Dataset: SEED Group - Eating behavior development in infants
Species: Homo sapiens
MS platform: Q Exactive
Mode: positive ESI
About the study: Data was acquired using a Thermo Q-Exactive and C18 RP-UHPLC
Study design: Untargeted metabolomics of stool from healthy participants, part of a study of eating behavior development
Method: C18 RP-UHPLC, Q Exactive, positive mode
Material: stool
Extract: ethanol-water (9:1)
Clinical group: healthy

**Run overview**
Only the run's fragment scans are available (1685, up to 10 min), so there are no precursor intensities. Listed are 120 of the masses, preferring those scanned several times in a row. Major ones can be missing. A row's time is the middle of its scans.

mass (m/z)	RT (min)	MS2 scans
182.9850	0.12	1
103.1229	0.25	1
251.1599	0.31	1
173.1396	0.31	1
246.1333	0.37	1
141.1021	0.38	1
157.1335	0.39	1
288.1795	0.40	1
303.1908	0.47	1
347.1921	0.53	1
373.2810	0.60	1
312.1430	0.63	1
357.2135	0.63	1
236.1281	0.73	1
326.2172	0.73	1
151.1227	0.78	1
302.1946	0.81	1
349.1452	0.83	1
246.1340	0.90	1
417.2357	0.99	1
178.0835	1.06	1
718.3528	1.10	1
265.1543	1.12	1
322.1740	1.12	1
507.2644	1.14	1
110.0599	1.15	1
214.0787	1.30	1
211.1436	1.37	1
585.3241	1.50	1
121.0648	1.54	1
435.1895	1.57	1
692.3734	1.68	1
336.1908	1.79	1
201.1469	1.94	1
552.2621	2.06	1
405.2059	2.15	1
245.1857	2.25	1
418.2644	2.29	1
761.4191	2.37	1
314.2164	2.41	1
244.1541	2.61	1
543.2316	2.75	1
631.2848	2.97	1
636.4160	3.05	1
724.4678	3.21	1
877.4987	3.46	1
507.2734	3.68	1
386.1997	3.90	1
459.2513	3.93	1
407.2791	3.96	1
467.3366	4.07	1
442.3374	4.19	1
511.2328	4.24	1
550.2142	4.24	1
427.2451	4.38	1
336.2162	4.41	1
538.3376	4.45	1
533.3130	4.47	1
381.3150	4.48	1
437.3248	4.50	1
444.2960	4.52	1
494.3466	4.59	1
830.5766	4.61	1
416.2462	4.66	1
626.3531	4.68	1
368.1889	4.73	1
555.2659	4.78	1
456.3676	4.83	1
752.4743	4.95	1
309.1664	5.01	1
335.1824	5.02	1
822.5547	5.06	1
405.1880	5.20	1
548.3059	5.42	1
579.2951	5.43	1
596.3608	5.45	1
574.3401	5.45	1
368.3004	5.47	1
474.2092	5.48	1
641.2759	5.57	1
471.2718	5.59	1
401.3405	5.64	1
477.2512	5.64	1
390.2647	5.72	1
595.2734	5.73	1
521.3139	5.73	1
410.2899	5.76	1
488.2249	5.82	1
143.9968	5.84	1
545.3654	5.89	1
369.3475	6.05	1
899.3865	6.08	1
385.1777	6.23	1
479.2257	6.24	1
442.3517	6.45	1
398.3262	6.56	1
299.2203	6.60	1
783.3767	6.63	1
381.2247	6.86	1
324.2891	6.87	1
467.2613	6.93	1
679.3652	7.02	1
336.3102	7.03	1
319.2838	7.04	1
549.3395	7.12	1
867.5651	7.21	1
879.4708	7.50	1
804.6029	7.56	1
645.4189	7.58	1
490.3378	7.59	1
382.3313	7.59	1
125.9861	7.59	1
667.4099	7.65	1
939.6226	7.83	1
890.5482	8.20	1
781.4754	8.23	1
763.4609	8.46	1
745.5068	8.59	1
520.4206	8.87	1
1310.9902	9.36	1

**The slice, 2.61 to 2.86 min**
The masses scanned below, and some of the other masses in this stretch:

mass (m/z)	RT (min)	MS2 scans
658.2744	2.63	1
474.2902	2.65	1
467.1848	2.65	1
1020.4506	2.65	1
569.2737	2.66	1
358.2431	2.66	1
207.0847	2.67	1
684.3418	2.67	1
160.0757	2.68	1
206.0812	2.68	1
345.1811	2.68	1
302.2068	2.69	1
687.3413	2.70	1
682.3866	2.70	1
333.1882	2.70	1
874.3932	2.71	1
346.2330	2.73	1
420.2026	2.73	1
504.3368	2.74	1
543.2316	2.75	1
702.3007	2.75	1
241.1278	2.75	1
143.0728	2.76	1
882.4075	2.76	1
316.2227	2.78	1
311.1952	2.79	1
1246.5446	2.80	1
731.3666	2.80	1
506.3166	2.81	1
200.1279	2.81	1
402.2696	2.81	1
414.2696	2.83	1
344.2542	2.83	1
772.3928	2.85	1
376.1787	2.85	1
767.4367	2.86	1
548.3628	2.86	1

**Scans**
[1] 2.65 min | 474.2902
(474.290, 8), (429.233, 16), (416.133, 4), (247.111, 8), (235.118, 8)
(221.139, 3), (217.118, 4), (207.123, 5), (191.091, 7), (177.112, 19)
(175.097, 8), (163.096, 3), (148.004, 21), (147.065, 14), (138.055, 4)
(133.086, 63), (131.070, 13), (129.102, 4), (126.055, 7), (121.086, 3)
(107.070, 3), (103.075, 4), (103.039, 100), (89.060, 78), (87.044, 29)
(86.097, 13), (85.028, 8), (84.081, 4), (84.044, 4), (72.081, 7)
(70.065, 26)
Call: The ion is C20H44NO11+.
Fragment ions: 85.028 C4H5O2+; 87.044 C4H7O2+; 89.060 C4H9O2+; 103.039 C4H7O3+; 103.075 C5H11O2+; 131.070 C6H11O3+; 133.086 C6H13O3+; 147.065 C6H11O4+; 175.097 C8H15O4+; 177.112 C8H17O4+; 191.091 C8H15O5+; 207.123 C9H19O5+; 235.118 C10H19O6+; 429.233 C18H37O11+ (C2H7N lost); 474.290 C20H44NO11+ (precursor)

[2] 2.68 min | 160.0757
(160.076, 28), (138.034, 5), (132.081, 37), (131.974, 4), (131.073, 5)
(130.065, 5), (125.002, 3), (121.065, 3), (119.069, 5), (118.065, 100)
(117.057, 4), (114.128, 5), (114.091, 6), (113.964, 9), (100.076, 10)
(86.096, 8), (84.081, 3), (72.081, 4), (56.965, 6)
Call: The ion is C10H10NO+. Likely class: Indoles and derivatives. May be an in-source fragment.
Fragment ions: 118.065 C8H8N+ (C2H2O lost); 130.065 C9H8N+ (CH2O lost); 132.081 C9H10N+ (CO lost); 160.076 C10H10NO+ (precursor)

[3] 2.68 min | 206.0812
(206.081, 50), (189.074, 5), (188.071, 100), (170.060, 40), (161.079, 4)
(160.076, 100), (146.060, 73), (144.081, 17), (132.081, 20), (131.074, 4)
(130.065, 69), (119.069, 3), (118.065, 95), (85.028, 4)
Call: [M+H]+ of Indolelactic acid (C11H11NO3); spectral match. O=C(O)C(O)Cc1c[nH]c2ccccc12. Belongs to Organoheterocyclic compounds > Indoles and derivatives.
Fragment ions: 118.065 C8H8N+ (piece *c1c[nH]c2ccccc12); 130.065 C9H8N+ indolylmethyl (quinolinium); 132.081 C9H10N+ (piece *Cc1c[nH]c2ccccc12); 144.081 C10H10N+ (CH2O3 lost); 146.060 C9H8NO+ (C2H4O2 lost); 160.076 C10H10NO+ (CH2O2 lost); 170.060 C11H8NO+ (2 H2O lost); 188.071 C11H10NO2+ (H2O lost); 206.081 C11H12NO3+ (precursor)

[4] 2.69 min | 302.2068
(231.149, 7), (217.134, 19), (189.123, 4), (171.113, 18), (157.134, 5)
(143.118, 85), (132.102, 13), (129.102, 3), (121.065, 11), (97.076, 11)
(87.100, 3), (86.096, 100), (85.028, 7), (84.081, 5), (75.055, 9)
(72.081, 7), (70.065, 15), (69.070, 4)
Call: C14H28N3O4+; most likely C14H27N3O4 as [M+H]+. No structure assigned.
Fragment ions: 70.065 C4H8N+; 72.081 C4H10N+; 75.055 C2H7N2O+; 84.081 C5H10N+; 85.028 C4H5O2+; 86.096 C5H12N+; 97.076 C5H9N2+; 121.065 C8H9O+; 132.102 C6H14NO2+ (C8H14N2O2 lost); 143.118 C7H15N2O+ (C7H13NO3 lost); 157.134 C8H17N2O+ (C6H11NO3 lost); 171.113 C8H15N2O2+ (C6H13NO2 lost); 189.123 C8H17N2O3+ (C6H11NO lost); 217.134 C13H17N2O+; 231.149 C14H19N2O+
Candidates for C14H27N3O4 [M+H]+, with the chance of each: Gly-Ile-Ile, CCC(C)C(NC(=O)C(NC(=O)CN)C(C)CC)C(=O)O, p=17%; Gly-Leu-Ile, CCC(C)C(NC(=O)C(CC(C)C)NC(=O)CN)C(=O)O, p=5%; Gly-Ile-Leu, CCC(C)C(NC(=O)CN)C(=O)NC(CC(C)C)C(=O)O, p=4%; other, p=74%

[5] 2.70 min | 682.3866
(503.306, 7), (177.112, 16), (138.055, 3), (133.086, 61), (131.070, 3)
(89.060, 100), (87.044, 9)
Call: C28H60NO17+; most likely C28H56O17 as [M+NH4]+. No structure assigned. Likely class: Organooxygen compounds.
Fragment ions: 87.044 C4H7O2+; 89.060 C4H9O2+; 133.086 C6H13O3+; 177.112 C8H17O4+; 503.306 C22H47O12+ (C6H13NO5 lost)
Candidates for C28H56O17 [M+NH4]+, with the chance of each: OCCOCCOCCOCCOCCOCCOCCOCCOCCOCCOCCOC1OC(CO)C(O)C(O)C1O (in silico), p=16%; other, p=84%

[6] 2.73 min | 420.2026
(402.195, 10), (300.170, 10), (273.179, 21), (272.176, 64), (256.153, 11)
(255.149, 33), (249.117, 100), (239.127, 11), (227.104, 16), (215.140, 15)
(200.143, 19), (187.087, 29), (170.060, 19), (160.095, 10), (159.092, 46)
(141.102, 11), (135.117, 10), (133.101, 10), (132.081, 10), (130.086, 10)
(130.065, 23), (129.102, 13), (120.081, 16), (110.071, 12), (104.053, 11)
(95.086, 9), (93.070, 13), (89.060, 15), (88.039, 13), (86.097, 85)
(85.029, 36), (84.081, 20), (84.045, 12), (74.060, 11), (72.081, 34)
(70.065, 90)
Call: Fragments with one fitting formula: 159.092 C10H11N2+, 141.102 C7H13N2O+, 135.117 C10H15+, 133.101 C10H13+, 132.081 C9H10N+, 130.086 C6H12NO2+, 130.065 C9H8N+, 129.102 C6H13N2O+, 120.081 C8H10N+, 110.071 C5H8N3+, 95.086 C7H11+, 93.070 C7H9+, 89.060 C4H9O2+, 88.039 C3H6NO2+, 86.097 C5H12N+, 85.029 C4H5O2+, 84.081 C5H10N+, 84.045 C4H6NO+, 74.060 C3H8NO+, 72.081 C4H10N+, 70.065 C4H8N+. Commonly read as 159.092 (tryptophan immonium), 130.065 (indole methylene), 120.081 (phenylalanine immonium), though other structures fit.

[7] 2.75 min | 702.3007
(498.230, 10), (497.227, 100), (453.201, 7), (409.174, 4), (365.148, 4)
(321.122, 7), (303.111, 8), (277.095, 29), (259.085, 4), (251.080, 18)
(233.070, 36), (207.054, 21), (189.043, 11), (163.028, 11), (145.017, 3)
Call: Unassigned.

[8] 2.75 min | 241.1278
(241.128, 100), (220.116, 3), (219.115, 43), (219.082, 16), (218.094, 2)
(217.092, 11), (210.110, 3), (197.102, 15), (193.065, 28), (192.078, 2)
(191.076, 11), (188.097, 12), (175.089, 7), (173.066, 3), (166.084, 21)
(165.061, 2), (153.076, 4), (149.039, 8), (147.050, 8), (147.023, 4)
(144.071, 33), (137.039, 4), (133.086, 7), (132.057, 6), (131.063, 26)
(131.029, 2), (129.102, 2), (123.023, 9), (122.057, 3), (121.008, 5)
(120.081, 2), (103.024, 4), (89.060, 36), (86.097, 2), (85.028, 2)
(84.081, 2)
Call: Fragments with one fitting formula: 153.076 C5H13O5+, 133.086 C6H13O3+, 129.102 C6H13N2O+, 89.060 C4H9O2+. Commonly read as 133.086 (polyethylene glycol unit), 89.060 (polyethylene glycol unit), though other structures fit.

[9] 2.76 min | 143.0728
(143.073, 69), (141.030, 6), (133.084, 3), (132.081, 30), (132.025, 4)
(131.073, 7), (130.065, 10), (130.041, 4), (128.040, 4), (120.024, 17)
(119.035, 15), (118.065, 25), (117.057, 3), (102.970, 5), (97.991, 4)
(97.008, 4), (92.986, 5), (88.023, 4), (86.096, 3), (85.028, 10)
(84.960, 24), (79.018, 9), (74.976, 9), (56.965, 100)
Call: Fragments with one fitting formula: 130.065 C9H8N+.

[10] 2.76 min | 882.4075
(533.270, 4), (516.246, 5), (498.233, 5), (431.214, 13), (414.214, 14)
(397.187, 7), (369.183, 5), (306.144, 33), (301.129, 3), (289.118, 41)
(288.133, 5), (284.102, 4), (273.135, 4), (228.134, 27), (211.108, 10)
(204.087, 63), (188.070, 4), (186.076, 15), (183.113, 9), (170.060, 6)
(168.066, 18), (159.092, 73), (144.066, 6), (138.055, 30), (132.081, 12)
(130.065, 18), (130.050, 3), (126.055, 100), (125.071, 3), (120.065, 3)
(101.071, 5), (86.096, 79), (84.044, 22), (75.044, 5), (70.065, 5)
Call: Fragments with one fitting formula: 168.066 C8H10NO3+, 159.092 C10H11N2+, 144.066 C6H10NO3+, 138.055 C7H8NO2+, 132.081 C9H10N+, 130.065 C9H8N+, 126.055 C6H8NO2+, 101.071 C4H9N2O+, 86.096 C5H12N+, 84.044 C4H6NO+, 75.044 C3H7O2+. Commonly read as 159.092 (tryptophan immonium), 130.065 (indole methylene), 86.096 (leucine or isoleucine immonium), though other structures fit.

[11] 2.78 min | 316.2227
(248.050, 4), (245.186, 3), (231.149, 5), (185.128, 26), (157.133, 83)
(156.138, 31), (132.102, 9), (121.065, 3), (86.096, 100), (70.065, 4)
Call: C15H30N3O4+; most likely C15H29N3O4 as [M+H]+. No structure assigned.
Fragment ions: 70.065 C4H8N+; 86.096 C5H12N+; 132.102 C6H14NO2+ (C9H16N2O2 lost); 156.138 C9H18NO+ (C6H12N2O3 lost); 157.133 C8H17N2O+ (C7H13NO3 lost); 185.128 C9H17N2O2+ (C6H13NO2 lost); 231.149 C14H19N2O+
Candidates for C15H29N3O4 [M+H]+, with the chance of each: Ala-Ile-Ile, CCC(C)C(NC(=O)C(NC(=O)C(C)N)C(C)CC)C(=O)O, p=8%; Ala-Ile-Leu, CCC(C)C(NC(=O)C(C)N)C(=O)NC(CC(C)C)C(=O)O, p=6%; Ala-Leu-Ile, CCC(C)C(NC(=O)C(CC(C)C)NC(=O)C(C)N)C(=O)O, p=5%; Ala-Leu-Leu, CC(C)CC(NC(=O)C(CC(C)C)NC(=O)C(C)N)C(=O)O, p=3%; other, p=78%

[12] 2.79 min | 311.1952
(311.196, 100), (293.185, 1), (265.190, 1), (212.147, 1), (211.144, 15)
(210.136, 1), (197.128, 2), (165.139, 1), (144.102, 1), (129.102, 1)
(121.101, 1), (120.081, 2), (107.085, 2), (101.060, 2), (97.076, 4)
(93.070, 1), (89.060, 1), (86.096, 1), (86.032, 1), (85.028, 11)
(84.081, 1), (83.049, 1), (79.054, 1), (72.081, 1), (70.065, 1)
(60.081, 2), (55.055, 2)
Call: Formula candidates: C16H27N2O4+, score 0.83. If right, neutral C16H26N2O4, [M+H]+. Assuming C16H27N2O4+: peaks explained: 211.144 C11H19N2O2+, 197.128 C10H17N2O2+, 165.139 C10H17N2+, 129.102 C6H13N2O+, 120.081 C8H10N+, 107.085 C8H11+, 101.060 C5H9O2+, 97.076 C5H9N2+, 86.096 C5H12N+, 85.028 C4H5O2+, 84.081 C5H10N+, 83.049 C5H7O+, 79.054 C6H7+, 72.081 C4H10N+, 70.065 C4H8N+, 60.081 C3H10N+, 55.055 C4H7+.

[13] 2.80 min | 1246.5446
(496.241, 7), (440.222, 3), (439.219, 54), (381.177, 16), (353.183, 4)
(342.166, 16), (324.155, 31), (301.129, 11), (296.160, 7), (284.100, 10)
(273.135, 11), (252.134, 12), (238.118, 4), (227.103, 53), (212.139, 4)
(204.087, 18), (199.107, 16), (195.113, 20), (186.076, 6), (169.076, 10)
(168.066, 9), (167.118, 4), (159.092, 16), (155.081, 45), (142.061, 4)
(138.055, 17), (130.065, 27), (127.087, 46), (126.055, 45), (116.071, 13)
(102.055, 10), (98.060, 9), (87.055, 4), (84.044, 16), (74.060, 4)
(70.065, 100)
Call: Fragments with one fitting formula: 168.066 C8H10NO3+, 159.092 C10H11N2+, 155.081 C7H11N2O2+, 138.055 C7H8NO2+, 130.065 C9H8N+, 127.087 C6H11N2O+, 126.055 C6H8NO2+, 116.071 C5H10NO2+, 102.055 C4H8NO2+, 98.060 C5H8NO+, 84.044 C4H6NO+, 70.065 C4H8N+. Commonly read as 159.092 (tryptophan immonium), 130.065 (indole methylene), 84.044 (glutamate or glutamine fragment), though other structures fit.

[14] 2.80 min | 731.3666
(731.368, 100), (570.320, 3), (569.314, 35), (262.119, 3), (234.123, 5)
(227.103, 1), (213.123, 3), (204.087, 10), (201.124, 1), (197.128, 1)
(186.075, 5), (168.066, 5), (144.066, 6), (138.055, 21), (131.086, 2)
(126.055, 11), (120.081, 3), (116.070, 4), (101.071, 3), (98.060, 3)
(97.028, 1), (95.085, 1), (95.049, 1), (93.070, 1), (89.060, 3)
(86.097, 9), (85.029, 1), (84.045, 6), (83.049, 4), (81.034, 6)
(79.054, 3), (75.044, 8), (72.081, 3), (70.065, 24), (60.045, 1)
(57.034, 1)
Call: Mass differences fit C6H10O5 to 569.314. Fragments with one fitting formula: 168.066 C8H10NO3+, 144.066 C6H10NO3+, 138.055 C7H8NO2+, 126.055 C6H8NO2+, 120.081 C8H10N+, 116.070 C5H10NO2+, 101.071 C4H9N2O+, 98.060 C5H8NO+, 89.060 C4H9O2+, 86.097 C5H12N+, 84.045 C4H6NO+, 83.049 C5H7O+, 81.034 C5H5O+, 79.054 C6H7+, 75.044 C3H7O2+, 72.081 C4H10N+, 70.065 C4H8N+. Commonly read as 86.097 (leucine or isoleucine immonium), 84.045 (glutamate or glutamine fragment), 70.065 (proline immonium), though other structures fit.

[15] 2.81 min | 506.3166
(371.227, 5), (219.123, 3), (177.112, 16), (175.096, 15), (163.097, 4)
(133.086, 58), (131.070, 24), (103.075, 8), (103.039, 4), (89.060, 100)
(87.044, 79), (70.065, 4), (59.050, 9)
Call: C21H48NO12+; most likely C21H44O12 as [M+NH4]+. No structure assigned. Likely class: Organooxygen compounds.
Fragment ions: 59.050 C3H7O+; 87.044 C4H7O2+; 89.060 C4H9O2+; 103.075 C5H11O2+; 131.070 C6H11O3+; 133.086 C6H13O3+; 175.096 C8H15O4+; 177.112 C8H17O4+; 371.227 C16H35O9+ (C5H13NO3 lost)

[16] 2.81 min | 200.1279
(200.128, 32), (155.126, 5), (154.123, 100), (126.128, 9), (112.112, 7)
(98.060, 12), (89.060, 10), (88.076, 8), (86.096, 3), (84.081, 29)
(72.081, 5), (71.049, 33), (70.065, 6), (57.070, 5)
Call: The ion is C10H18NO3+.
Fragment ions: 57.070 C4H9+ (C6H9NO3 lost); 70.065 C4H8N+ (C6H10O3 lost); 71.049 C4H7O+ (C6H11NO2 lost); 72.081 C4H10N+ (C6H8O3 lost); 84.081 C5H10N+ (C5H8O3 lost); 88.076 C4H10NO+ (C6H8O2 lost); 89.060 C4H9O2+ (C6H9NO lost); 98.060 C5H8NO+ (C5H10O2 lost); 112.112 C7H14N+ (C3H4O3 lost); 126.128 C8H16N+ (C2H2O3 lost); 154.123 C9H16NO+ (CH2O2 lost); 200.128 C10H18NO3+ (precursor)
Candidates for C10H17NO3 [M+H]+, with the chance of each: CC(C)CC1=NC(C)(C(C)O)OC1=O, p=16%; other, p=84%

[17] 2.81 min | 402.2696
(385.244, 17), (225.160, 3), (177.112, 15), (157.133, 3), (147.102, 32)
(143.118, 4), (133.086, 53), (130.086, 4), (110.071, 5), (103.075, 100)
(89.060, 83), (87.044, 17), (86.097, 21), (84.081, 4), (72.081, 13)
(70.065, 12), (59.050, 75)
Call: The ion is C17H40NO9+. Likely class: Organooxygen compounds.
Fragment ions: 59.050 C3H7O+; 87.044 C4H7O2+; 89.060 C4H9O2+; 103.075 C5H11O2+; 133.086 C6H13O3+; 147.102 C7H15O3+; 177.112 C8H17O4+; 385.244 C17H37O9+ (NH3 lost)

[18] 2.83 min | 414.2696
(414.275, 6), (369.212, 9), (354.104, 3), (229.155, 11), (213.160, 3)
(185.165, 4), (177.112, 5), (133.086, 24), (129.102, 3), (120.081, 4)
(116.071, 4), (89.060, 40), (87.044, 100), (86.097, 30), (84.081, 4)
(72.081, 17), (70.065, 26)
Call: Ion formula probably C18H40NO9+.
Fragment ions: 87.044 C4H7O2+; 89.060 C4H9O2+; 133.086 C6H13O3+; 177.112 C8H17O4+; 369.212 C16H33O9+ (C2H7N lost); 414.275 C18H40NO9+ (precursor)

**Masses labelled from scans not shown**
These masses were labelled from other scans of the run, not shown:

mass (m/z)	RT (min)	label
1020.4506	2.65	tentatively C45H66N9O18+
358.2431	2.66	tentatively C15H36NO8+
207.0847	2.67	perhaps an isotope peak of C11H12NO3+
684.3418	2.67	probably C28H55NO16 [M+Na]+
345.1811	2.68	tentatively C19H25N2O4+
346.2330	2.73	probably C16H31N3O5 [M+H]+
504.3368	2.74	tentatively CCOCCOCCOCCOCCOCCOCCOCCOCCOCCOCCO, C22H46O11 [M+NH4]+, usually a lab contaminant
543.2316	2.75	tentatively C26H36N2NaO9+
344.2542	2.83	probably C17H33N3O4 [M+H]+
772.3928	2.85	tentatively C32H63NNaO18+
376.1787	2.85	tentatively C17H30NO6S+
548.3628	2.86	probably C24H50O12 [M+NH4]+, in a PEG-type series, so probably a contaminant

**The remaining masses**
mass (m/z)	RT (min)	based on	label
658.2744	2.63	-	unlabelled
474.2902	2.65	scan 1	C20H44NO11+
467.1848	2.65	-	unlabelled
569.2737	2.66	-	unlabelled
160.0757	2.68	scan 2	C10H10NO+
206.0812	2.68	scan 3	putatively Indolelactic acid, C11H11NO3 [M+H]+
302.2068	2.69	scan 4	probably C14H27N3O4 [M+H]+
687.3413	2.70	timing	probably [M+Na]+ of the molecule that gives 682.3866 (C28H56O17)
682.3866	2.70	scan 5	probably C28H56O17 [M+NH4]+
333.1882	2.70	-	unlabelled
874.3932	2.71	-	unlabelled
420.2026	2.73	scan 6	unlabelled
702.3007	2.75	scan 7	unlabelled
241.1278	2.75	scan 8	unlabelled
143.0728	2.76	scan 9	unlabelled
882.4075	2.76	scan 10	unlabelled
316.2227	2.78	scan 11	probably C15H29N3O4 [M+H]+
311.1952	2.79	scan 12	unlabelled
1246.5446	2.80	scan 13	unlabelled
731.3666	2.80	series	likely a PEG-type polymer or detergent, in a series with steps of C2H4O
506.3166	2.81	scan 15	probably C21H44O12 [M+NH4]+
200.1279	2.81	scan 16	C10H18NO3+
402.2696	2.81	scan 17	C17H40NO9+
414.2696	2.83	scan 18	tentatively C18H40NO9+
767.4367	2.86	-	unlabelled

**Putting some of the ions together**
- At 2.70 min, 2 masses probably come from one molecule, C28H56O17: 682.3866 [M+NH4]+ and 687.3413 [M+Na]+.